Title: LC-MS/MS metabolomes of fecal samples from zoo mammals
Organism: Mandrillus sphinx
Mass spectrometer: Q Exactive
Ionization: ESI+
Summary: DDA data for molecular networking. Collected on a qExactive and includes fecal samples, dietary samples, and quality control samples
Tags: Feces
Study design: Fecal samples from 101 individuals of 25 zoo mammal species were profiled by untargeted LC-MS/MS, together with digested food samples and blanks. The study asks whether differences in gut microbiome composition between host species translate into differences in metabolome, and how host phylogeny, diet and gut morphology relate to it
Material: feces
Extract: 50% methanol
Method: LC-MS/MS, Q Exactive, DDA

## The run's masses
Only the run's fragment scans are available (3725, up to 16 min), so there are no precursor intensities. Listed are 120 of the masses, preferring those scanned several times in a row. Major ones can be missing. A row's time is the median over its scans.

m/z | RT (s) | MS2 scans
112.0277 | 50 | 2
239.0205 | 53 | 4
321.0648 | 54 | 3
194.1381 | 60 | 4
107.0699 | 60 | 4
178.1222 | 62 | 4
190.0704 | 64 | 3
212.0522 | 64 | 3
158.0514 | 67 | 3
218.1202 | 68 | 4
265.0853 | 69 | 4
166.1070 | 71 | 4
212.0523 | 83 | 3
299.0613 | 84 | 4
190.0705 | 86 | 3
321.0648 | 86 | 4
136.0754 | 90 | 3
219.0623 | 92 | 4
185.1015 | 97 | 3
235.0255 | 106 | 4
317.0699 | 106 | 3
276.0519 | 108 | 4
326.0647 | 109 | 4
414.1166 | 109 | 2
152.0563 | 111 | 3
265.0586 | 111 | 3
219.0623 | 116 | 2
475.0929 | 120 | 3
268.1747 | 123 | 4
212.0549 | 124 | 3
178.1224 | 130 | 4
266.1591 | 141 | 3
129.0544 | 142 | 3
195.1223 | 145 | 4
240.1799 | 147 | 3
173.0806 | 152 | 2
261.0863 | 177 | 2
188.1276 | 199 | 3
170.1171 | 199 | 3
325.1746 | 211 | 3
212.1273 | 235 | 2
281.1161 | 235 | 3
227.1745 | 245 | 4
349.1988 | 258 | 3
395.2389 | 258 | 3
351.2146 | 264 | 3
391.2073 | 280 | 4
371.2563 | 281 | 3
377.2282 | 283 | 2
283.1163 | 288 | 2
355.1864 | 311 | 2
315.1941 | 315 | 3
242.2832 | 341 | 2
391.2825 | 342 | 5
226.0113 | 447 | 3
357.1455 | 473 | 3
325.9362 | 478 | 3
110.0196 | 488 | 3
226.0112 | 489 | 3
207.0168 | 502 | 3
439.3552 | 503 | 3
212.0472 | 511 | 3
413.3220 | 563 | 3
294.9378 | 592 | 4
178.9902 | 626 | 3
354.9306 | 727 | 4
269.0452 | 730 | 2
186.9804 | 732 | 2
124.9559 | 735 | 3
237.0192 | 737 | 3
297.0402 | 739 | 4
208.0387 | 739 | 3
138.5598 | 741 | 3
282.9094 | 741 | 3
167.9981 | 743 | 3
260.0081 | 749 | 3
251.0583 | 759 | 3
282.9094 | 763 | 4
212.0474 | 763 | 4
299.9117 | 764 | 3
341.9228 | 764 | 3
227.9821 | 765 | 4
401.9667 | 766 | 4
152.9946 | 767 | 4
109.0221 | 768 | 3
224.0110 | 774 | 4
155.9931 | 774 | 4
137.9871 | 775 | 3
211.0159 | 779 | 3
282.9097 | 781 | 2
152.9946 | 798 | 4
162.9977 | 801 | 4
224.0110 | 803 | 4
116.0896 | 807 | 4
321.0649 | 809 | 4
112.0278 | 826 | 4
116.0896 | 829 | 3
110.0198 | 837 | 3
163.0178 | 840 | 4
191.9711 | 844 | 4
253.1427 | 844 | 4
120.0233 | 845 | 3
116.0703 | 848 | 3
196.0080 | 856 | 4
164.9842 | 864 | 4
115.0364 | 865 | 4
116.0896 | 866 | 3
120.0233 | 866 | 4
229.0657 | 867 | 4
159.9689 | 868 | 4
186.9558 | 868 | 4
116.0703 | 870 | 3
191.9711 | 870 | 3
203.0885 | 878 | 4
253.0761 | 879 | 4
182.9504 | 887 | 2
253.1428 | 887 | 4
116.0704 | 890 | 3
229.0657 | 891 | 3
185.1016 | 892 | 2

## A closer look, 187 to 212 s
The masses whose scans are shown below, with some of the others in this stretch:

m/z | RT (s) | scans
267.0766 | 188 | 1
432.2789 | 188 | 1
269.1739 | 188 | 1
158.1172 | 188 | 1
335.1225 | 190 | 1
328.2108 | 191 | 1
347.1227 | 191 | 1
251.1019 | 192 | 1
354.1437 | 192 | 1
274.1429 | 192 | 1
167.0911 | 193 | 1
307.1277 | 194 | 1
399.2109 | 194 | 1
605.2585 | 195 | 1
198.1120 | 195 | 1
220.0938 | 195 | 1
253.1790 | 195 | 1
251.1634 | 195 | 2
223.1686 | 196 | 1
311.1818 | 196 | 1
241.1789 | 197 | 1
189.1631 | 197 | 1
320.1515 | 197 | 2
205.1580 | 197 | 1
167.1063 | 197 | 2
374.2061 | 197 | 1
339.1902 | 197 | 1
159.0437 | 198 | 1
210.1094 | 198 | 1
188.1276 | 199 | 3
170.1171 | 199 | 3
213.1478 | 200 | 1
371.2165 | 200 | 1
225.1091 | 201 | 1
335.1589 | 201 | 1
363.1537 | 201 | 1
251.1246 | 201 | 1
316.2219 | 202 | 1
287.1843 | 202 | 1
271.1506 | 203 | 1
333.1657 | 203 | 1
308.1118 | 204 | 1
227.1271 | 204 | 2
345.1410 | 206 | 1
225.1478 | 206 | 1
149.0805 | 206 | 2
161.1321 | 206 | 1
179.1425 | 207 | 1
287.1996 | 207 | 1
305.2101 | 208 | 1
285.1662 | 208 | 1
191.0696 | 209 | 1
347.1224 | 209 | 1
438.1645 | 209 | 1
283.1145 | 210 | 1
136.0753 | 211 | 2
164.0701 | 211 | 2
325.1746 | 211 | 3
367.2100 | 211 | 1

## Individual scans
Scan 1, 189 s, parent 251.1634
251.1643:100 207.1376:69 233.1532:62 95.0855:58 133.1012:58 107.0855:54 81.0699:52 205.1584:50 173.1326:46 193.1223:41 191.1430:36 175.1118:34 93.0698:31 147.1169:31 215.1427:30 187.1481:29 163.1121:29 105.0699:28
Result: Composition C15H23O3+; not identified further.
Assigned peaks:
- 81.0699: C6H9+
- 93.0698: C7H9+
- 95.0855: C7H11+
- 105.0699: C8H9+
- 107.0855: C8H11+
- 133.1012: C10H13+
- 147.1169: C11H15+
- 163.1121: C11H15O+ (C4H8O2 lost)
- 173.1326: C13H17+ (C2H6O3 lost)
- 175.1118: C12H15O+ (C3H8O2 lost)
- 187.1481: C14H19+ (CH2O2 + H2O lost)
- 191.1430: C13H19O+ (C2H4O2 lost)
- 193.1223: C12H17O2+ (C3H6O lost)
- 205.1584: C14H21O+ (CH2O2 lost)
- 207.1376: C13H19O2+ (C2H4O lost)
- 215.1427: C15H19O+ (2 H2O lost)
- 233.1532: C15H21O2+ (H2O lost)
- 251.1643: C15H23O3+ (precursor)

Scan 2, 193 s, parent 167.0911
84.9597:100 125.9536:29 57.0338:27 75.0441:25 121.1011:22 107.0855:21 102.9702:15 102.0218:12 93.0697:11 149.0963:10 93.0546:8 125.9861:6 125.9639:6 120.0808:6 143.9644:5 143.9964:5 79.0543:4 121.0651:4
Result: Ion C6H15O5+, likely [M+H]+ of C6H14O5; structure open. Much of the strong signal is not assigned to this ion.

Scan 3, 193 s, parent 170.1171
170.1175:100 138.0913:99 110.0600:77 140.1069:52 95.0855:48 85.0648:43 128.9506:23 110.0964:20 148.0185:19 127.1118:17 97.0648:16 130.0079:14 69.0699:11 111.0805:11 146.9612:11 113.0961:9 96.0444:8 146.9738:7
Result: Composition C9H16NO2+; not identified further.
Assigned peaks:
- 69.0699: C5H9+
- 85.0648: C5H9O+ (C4H7NO lost)
- 95.0855: C7H11+ (C2H5NO2 lost)
- 96.0444: C5H6NO+ (C4H10O lost)
- 97.0648: C6H9O+ (C3H7NO lost)
- 110.0600: C6H8NO+ (C3H8O lost)
- 110.0964: C7H12N+ (C2H4O2 lost)
- 111.0805: C7H11O+ (C2H5NO lost)
- 113.0961: C7H13O+ (C2H3NO lost)
- 127.1118: C8H15O+ (HNCO lost)
- 138.0913: C8H12NO+ (CH4O lost)
- 140.1069: C8H14NO+ (CH2O lost)
- 170.1175: C9H16NO2+ (precursor)

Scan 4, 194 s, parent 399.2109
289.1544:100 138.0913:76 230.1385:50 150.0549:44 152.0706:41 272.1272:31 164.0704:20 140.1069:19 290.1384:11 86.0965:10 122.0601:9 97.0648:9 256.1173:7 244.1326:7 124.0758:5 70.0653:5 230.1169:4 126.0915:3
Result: Ranked ion formulas (unconfirmed): C19H31N2O7+ 0.70. Assuming C19H31N2O7+: fragment formulas: 290.1384 C16H20NO4+, 289.1544 C16H21N2O3+, 272.1272 C16H18NO3+, 256.1173 C12H18NO5+, 230.1385 C11H20NO4+, 164.0704 C9H10NO2+, 152.0706 C8H10NO2+, 150.0549 C8H8NO2+, 140.1069 C8H14NO+, 138.0913 C8H12NO+, 124.0758 C7H10NO+, 122.0601 C7H8NO+, 97.0648 C6H9O+, 86.0965 C5H12N+, 70.0653 C4H8N+.

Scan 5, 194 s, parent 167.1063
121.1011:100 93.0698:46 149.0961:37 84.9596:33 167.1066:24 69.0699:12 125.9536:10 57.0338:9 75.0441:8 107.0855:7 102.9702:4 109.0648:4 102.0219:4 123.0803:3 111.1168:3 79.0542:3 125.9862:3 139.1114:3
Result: Composition C10H15O2+; not identified further.
Assigned peaks:
- 57.0338: C3H5O+
- 69.0699: C5H9+ (C5H6O2 lost)
- 75.0441: C3H7O2+ (C7H8 lost)
- 93.0698: C7H9+ (C3H6O2 lost)
- 107.0855: C8H11+ (C2H4O2 lost)
- 109.0648: C7H9O+ (C3H6O lost)
- 121.1011: C9H13+ (CH2O2 lost)
- 149.0961: C10H13O+ (H2O lost)
- 167.1066: C10H15O2+ (precursor)
Ranked candidates for C10H14O2 [M+H]+:
- 3,6-dimethyl-3a,4,7,7a-tetrahydro-3H-1-benzofuran-2-one, CC1=CCC2C(C1)OC(=O)C2C: 0.20
- Nepetalactone, CC1=COC(=O)C2C(C)CCC12: 0.04
- CC1=CCC2C(C)C(=O)OCC12: 0.03
- something else: 0.73

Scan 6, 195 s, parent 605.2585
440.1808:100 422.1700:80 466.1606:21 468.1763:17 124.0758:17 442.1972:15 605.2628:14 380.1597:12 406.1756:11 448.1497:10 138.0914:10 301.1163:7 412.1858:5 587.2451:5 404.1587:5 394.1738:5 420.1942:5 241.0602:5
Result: Low-mass fragments fit 138.0914 C8H12NO+, 124.0758 C7H10NO+. Ranked ion formulas (unconfirmed): C32H37N4O8+ 0.17; C23H47N2O12P2+ 0.15.

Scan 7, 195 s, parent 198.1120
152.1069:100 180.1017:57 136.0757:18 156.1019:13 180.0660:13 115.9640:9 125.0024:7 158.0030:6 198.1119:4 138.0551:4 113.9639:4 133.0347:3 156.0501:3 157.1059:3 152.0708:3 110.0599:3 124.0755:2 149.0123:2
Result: Ion C10H16NO3+, likely [M+H]+ of C10H15NO3; structure open.
Assigned peaks:
- 136.0757: C8H10NO+ (C2H6O2 lost)
- 152.1069: C9H14NO+ (CH2O2 lost)
- 156.1019: C8H14NO2+ (C2H2O lost)
- 180.1017: C10H14NO2+ (H2O lost)
- 198.1119: C10H16NO3+ (precursor)

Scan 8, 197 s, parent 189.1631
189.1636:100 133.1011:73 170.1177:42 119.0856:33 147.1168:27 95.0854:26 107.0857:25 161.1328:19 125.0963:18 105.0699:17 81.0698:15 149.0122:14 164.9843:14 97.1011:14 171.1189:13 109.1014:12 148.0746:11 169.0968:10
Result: Composition C14H21+; not identified further.
Assigned peaks:
- 81.0698: C6H9+
- 95.0854: C7H11+ (C7H10 lost)
- 97.1011: C7H13+ (C7H8 lost)
- 105.0699: C8H9+ (C6H12 lost)
- 107.0857: C8H11+ (C6H10 lost)
- 109.1014: C8H13+ (C6H8 lost)
- 119.0856: C9H11+ (C5H10 lost)
- 133.1011: C10H13+ (C4H8 lost)
- 147.1168: C11H15+ (C3H6 lost)
- 161.1328: C12H17+ (C2H4 lost)
- 189.1636: C14H21+ (precursor)

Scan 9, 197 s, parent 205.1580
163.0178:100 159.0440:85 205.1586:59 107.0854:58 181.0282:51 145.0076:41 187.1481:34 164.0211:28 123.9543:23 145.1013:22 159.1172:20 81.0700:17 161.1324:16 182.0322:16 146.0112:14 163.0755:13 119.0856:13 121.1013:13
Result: Composition C14H21O+; not identified further. Much of the strong signal is not assigned to this ion.

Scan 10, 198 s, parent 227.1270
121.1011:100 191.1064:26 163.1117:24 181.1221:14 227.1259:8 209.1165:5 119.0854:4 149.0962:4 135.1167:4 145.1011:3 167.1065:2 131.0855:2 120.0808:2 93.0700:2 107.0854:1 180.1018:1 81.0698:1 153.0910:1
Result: Ion C12H19O4+, likely [M+H]+ of C12H18O4; structure open.
Assigned peaks:
- 119.0854: C9H11+
- 121.1011: C9H13+
- 149.0962: C10H13O+ (C2H6O3 lost)
- 163.1117: C11H15O+ (CH2O2 + H2O lost)
- 181.1221: C11H17O2+ (CH2O2 lost)
- 191.1064: C12H15O2+ (2 H2O lost)
- 209.1165: C12H17O3+ (H2O lost)
- 227.1259: C12H19O4+ (precursor)
Ranked candidates for C12H18O4 [M+H]+:
- 12-hydroxyjasmonic acid, O=C(O)CC1CCC(=O)C1CC=CCCO: 0.14
- 5-[4-(5-oxooxolan-2-yl)butyl]oxolan-2-one, O=C1CCC(CCCCC2CCC(=O)O2)O1: 0.14
- something else: 0.72

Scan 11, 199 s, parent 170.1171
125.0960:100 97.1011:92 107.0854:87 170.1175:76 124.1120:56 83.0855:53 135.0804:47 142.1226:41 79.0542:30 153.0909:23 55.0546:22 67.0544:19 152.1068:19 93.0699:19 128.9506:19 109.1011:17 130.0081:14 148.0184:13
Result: Composition C9H16NO2+; not identified further.
Assigned peaks:
- 55.0546: C4H7+
- 67.0544: C5H7+
- 79.0542: C6H7+ (C3H9NO2 lost)
- 83.0855: C6H11+ (C3H5NO2 lost)
- 93.0699: C7H9+ (C2H7NO2 lost)
- 97.1011: C7H13+ (C2H3NO2 lost)
- 107.0854: C8H11+ (CH5NO2 lost)
- 109.1011: C8H13+ (CH3NO2 lost)
- 124.1120: C8H14N+ (CH2O2 lost)
- 125.0960: C8H13O+ (CH3NO lost)
- 135.0804: C9H11O+ (H2O + NH3 lost)
- 142.1226: C8H16NO+ (CO lost)
- 152.1068: C9H14NO+ (H2O lost)
- 153.0909: C9H13O2+ (NH3 lost)
- 170.1175: C9H16NO2+ (precursor)

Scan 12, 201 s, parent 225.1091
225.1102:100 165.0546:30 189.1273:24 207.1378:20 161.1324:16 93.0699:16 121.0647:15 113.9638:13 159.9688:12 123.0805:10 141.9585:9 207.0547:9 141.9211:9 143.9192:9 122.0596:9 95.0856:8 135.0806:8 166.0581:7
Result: Composition C10H18NaO4+; not identified further. This ion alone may not settle the call.

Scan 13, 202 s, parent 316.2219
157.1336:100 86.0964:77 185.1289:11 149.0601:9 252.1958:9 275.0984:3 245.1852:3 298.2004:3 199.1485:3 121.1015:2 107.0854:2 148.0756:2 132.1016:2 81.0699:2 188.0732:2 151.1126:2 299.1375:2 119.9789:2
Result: Ion C15H30N3O4+, likely [M+H]+ of C15H29N3O4; structure open.
Assigned peaks:
- 86.0964: C5H12N+
- 149.0601: C9H9O2+
- 157.1336: C8H17N2O+
- 185.1289: C9H17N2O2+
Ranked candidates for C15H29N3O4 [M+H]+:
- Ala-Ile-Ile, CCC(C)C(NC(=O)C(NC(=O)C(C)N)C(C)CC)C(=O)O: 0.08
- Ala-Ile-Leu, CCC(C)C(NC(=O)C(C)N)C(=O)NC(CC(C)C)C(=O)O: 0.06
- Ala-Leu-Ile, CCC(C)C(NC(=O)C(CC(C)C)NC(=O)C(C)N)C(=O)O: 0.05
- Ala-Leu-Leu, CC(C)CC(NC(=O)C(CC(C)C)NC(=O)C(C)N)C(=O)O: 0.03
- something else: 0.78

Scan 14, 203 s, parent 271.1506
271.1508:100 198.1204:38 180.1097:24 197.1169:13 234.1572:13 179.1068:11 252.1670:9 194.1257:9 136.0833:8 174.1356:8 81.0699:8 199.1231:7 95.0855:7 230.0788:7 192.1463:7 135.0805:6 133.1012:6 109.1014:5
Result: Low-mass fragments fit 133.1012 C10H13+, 109.1014 C8H13+, 95.0855 C7H11+, 81.0699 C6H9+.

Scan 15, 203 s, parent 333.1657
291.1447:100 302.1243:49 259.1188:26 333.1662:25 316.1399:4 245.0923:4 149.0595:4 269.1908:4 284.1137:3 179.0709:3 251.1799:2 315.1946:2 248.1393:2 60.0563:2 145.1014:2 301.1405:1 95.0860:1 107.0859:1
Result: Tentative composition C17H26NaO5+. This ion alone may not settle the call. Much of the strong signal is not assigned to this ion.

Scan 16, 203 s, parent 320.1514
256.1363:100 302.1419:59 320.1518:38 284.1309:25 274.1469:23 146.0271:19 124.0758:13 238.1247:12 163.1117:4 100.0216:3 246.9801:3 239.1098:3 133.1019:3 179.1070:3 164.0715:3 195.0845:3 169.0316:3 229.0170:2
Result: Ion C14H26NO5S+, likely [M+H]+ of C14H25NO5S; structure open.
Assigned peaks:
- 124.0758: C7H10NO+
- 146.0271: C5H8NO2S+
- 256.1363: C13H22NO2S+ (CH2O2 + H2O lost)
- 274.1469: C13H24NO3S+ (CH2O2 lost)
- 284.1309: C14H22NO3S+ (2 H2O lost)
- 302.1419: C14H24NO4S+ (H2O lost)
- 320.1518: C14H26NO5S+ (precursor)

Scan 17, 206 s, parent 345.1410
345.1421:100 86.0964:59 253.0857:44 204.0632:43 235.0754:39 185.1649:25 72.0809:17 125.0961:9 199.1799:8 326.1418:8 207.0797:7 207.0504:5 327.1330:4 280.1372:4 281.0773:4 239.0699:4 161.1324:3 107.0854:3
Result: Low-mass fragments fit 161.1324 C12H17+, 125.0961 C8H13O+, 107.0854 C8H11+, 86.0964 C5H12N+, 72.0809 C4H10N+. Often a marker: 86.0964 (leucine or isoleucine immonium); isomers are possible.

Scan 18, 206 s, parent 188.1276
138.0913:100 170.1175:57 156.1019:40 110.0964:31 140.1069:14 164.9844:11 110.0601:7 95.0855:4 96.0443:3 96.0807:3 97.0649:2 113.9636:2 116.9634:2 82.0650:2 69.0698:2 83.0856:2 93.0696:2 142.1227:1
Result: Ion C9H18NO3+, likely [M+H]+ of C9H17NO3; structure open.
Assigned peaks:
- 95.0855: C7H11+ (C2H7NO3 lost)
- 110.0601: C6H8NO+
- 110.0964: C7H12N+ (C2H6O3 lost)
- 138.0913: C8H12NO+
- 140.1069: C8H14NO+ (CH4O2 lost)
- 156.1019: C8H14NO2+ (CH4O lost)
- 170.1175: C9H16NO2+ (H2O lost)

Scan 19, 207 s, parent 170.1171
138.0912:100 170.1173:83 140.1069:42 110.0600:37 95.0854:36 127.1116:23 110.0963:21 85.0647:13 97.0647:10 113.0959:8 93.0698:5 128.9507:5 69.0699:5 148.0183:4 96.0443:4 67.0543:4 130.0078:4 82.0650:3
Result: Composition C9H16NO2+; not identified further.
Assigned peaks:
- 67.0543: C5H7+
- 69.0699: C5H9+
- 85.0647: C5H9O+ (C4H7NO lost)
- 93.0698: C7H9+ (C2H7NO2 lost)
- 95.0854: C7H11+ (C2H5NO2 lost)
- 96.0443: C5H6NO+ (C4H10O lost)
- 97.0647: C6H9O+ (C3H7NO lost)
- 110.0600: C6H8NO+ (C3H8O lost)
- 110.0963: C7H12N+ (C2H4O2 lost)
- 113.0959: C7H13O+ (C2H3NO lost)
- 127.1116: C8H15O+ (HNCO lost)
- 138.0912: C8H12NO+ (CH4O lost)
- 140.1069: C8H14NO+ (CH2O lost)
- 170.1173: C9H16NO2+ (precursor)

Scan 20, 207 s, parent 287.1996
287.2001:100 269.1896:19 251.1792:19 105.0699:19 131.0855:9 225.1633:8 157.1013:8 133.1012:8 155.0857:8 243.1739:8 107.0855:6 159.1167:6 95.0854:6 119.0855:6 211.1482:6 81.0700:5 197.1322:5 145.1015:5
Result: Composition C19H27O2+; not identified further.
Assigned peaks:
- 81.0700: C6H9+
- 95.0854: C7H11+
- 105.0699: C8H9+
- 107.0855: C8H11+
- 119.0855: C9H11+
- 131.0855: C10H11+
- 133.1012: C10H13+
- 145.1015: C11H13+
- 155.0857: C12H11+
- 157.1013: C12H13+
- 159.1167: C12H15+
- 197.1322: C15H17+ (C4H10O2 lost)
- 211.1482: C16H19+ (C3H8O2 lost)
- 225.1633: C17H21+ (C2H6O2 lost)
- 243.1739: C17H23O+ (C2H4O lost)
- 251.1792: C19H23+ (2 H2O lost)
- 269.1896: C19H25O+ (H2O lost)
- 287.2001: C19H27O2+ (precursor)

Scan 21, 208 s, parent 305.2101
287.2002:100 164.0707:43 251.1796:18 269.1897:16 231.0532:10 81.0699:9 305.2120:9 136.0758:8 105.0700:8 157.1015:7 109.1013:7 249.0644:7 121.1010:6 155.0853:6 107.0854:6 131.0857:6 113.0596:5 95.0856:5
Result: Ion C19H29O3+, likely [M+H]+ of C19H28O3; structure open.
Assigned peaks:
- 81.0699: C6H9+
- 95.0856: C7H11+
- 105.0700: C8H9+
- 107.0854: C8H11+
- 109.1013: C8H13+
- 113.0596: C6H9O2+
- 121.1010: C9H13+
- 131.0857: C10H11+
- 155.0853: C12H11+
- 157.1015: C12H13+
- 251.1796: C19H23+ (3 H2O lost)
- 269.1897: C19H25O+ (2 H2O lost)
- 287.2002: C19H27O2+ (H2O lost)
- 305.2120: C19H29O3+ (precursor)
Ranked candidates for C19H28O3 [M+H]+:
- CC12CC(O)C(O)CC1=CC=C1C2CCC2(C)C(O)CCC12: 0.18
- 7a hydroxy dhea, CC12CCC3C(C(O)C=C4CC(O)CCC43C)C1CCC2=O: 0.14
- CC12CCC3C(=CC=C4CC(O)CC(O)C43C)C1CCC2O: 0.10
- CC12CCC3C(CC(=O)C4=CC(O)CCC43C)C1CC(O)C2: 0.03
- something else: 0.55

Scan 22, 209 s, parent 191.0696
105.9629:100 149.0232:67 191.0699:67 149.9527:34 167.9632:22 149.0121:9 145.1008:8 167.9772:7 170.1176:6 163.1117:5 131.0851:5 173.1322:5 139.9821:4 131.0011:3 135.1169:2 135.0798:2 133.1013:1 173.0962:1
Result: Tentative composition C11H11O3+. Possibly formed in the source. Much of the strong signal is not assigned to this ion.

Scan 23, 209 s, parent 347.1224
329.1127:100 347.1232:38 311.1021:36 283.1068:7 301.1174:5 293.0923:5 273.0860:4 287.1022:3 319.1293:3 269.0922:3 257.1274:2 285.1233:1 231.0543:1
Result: Ion C17H19N2O6+, likely [M+H]+ of C17H18N2O6; structure open.
Assigned peaks:
- 273.0860: C14H13N2O4+ (C3H6O2 lost)
- 283.1068: C16H15N2O3+ (CH2O2 + H2O lost)
- 293.0923: C17H13N2O3+ (3 H2O lost)
- 301.1174: C16H17N2O4+ (CH2O2 lost)
- 311.1021: C17H15N2O4+ (2 H2O lost)
- 329.1127: C17H17N2O5+ (H2O lost)
- 347.1232: C17H19N2O6+ (precursor)
Ranked candidates for C17H18N2O6 [M+H]+:
- O=Cc1cc(CCC(=O)O)c(Cc2[nH]c(C=O)cc2CCC(=O)O)[nH]1: 0.21
- something else: 0.79

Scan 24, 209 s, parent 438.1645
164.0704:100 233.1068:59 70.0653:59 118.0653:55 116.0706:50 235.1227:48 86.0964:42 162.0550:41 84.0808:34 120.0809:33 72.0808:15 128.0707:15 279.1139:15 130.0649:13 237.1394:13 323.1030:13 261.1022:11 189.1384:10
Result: Ranked ion formulas (unconfirmed): C23H24N3O6+ 0.77. If right, neutral C23H23N3O6, [M+H]+. Assuming C23H24N3O6+: fragments: 323.1030 C18H15N2O4+, 261.1022 C17H13N2O+, 237.1394 C16H17N2+, 235.1227 C16H15N2+, 233.1068 C16H13N2+, 189.1384 C12H17N2+, 164.0704 C9H10NO2+, 162.0550 C9H8NO2+, 130.0649 C9H8N+, 128.0707 C6H10NO2+, 120.0809 C8H10N+, 118.0653 C8H8N+, 116.0706 C5H10NO2+, 86.0964 C5H12N+, 84.0808 C5H10N+, 72.0808 C4H10N+, 70.0653 C4H8N+.

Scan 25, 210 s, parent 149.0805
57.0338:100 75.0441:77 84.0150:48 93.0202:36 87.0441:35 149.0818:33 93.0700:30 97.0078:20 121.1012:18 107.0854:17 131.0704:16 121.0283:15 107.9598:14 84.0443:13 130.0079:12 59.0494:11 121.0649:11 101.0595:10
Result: Composition C6H13O4+; not identified further.
Assigned peaks:
- 57.0338: C3H5O+ (C3H8O3 lost)
- 59.0494: C3H7O+ (C3H6O3 lost)
- 75.0441: C3H7O2+ (C3H6O2 lost)
- 87.0441: C4H7O2+ (C2H6O2 lost)
- 101.0595: C5H9O2+ (CH4O2 lost)
- 131.0704: C6H11O3+ (H2O lost)
- 149.0818: C6H13O4+ (precursor)

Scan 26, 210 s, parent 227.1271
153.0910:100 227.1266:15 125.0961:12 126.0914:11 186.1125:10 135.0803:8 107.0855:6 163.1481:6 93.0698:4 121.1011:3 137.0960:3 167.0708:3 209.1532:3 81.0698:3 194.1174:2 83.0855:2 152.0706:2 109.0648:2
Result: Composition C12H19O4+; not identified further.
Assigned peaks:
- 93.0698: C7H9+
- 107.0855: C8H11+
- 125.0961: C8H13O+
- 135.0803: C9H11O+ (C3H8O3 lost)
- 153.0910: C9H13O2+ (C3H6O2 lost)
- 227.1266: C12H19O4+ (precursor)

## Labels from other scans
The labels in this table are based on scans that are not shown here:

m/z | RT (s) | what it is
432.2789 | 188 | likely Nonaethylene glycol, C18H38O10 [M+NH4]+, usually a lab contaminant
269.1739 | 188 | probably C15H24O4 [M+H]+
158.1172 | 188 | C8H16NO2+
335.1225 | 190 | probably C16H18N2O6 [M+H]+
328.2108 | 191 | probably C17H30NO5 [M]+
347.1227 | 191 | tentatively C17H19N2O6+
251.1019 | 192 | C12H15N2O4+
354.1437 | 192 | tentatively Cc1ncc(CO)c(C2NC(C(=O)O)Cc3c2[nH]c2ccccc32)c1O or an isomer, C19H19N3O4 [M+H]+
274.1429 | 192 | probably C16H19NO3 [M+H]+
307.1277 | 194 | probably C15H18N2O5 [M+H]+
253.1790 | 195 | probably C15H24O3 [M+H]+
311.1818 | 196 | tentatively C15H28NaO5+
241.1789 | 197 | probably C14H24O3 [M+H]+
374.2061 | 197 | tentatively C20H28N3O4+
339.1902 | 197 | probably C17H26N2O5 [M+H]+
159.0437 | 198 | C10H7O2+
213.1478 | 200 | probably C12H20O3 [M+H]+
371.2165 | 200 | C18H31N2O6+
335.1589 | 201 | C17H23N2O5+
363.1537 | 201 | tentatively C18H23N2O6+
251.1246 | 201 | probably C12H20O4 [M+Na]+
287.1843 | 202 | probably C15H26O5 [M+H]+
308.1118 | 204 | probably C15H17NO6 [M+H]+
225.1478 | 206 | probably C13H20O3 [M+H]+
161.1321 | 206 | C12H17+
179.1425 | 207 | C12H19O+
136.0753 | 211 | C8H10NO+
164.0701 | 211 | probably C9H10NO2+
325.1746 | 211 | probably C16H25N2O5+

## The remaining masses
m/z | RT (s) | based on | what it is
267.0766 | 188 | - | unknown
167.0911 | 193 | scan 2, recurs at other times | probably C6H14O5 [M+H]+ (the spectrum may be mixed) (perhaps background, or a peak's tail)
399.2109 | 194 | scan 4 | unknown
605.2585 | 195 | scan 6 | unknown
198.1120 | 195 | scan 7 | probably C10H15NO3 [M+H]+
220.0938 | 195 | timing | probably [M+Na]+ of the molecule that gives 198.1120 (C10H15NO3)
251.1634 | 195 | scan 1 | C15H23O3+
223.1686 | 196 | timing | probably [M+H-H2O]+ of the molecule that gives 241.1789 (C14H24O3)
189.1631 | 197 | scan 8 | C14H21+
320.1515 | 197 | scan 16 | probably C14H25NO5S [M+H]+
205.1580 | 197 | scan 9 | probably C14H21O+ (the spectrum may be mixed)
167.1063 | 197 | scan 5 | C10H15O2+
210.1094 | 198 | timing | probably [M+Na]+ of the molecule that gives 188.1276 (C9H17NO3)
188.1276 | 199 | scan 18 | probably C9H17NO3 [M+H]+
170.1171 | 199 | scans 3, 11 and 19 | C9H16NO2+
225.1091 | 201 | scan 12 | probably C10H18NaO4+
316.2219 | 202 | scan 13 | probably C15H29N3O4 [M+H]+
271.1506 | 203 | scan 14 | unknown
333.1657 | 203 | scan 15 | tentatively C17H26NaO5+ (the spectrum may be mixed)
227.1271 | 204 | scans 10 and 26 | probably C12H18O4 [M+H]+
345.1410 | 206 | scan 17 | unknown
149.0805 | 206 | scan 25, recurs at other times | C6H13O4+ (perhaps background, or a peak's tail)
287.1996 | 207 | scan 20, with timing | probably [M+H-H2O]+ of the molecule that gives 305.2101 (C19H28O3)
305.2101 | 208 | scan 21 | probably C19H28O3 [M+H]+
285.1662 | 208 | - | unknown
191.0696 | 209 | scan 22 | tentatively C11H11O3+ (the spectrum may be mixed)
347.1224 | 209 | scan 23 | probably C17H18N2O6 [M+H]+
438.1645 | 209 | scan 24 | unknown
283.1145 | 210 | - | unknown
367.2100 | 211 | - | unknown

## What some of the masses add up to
- At 195 s, 2 masses probably come from one molecule, C10H15NO3: 198.1120 [M+H]+ and 220.0938 [M+Na]+.
- At 197 s, 2 masses probably come from one molecule, C14H24O3: 241.1789 [M+H]+ and 223.1686 [M+H-H2O]+.
- At 199 s, 2 masses probably come from one molecule, C9H17NO3: 188.1276 [M+H]+ and 210.1094 [M+Na]+.
- At 208 s, 2 masses probably come from one molecule, C19H28O3: 305.2101 [M+H]+ and 287.1996 [M+H-H2O]+.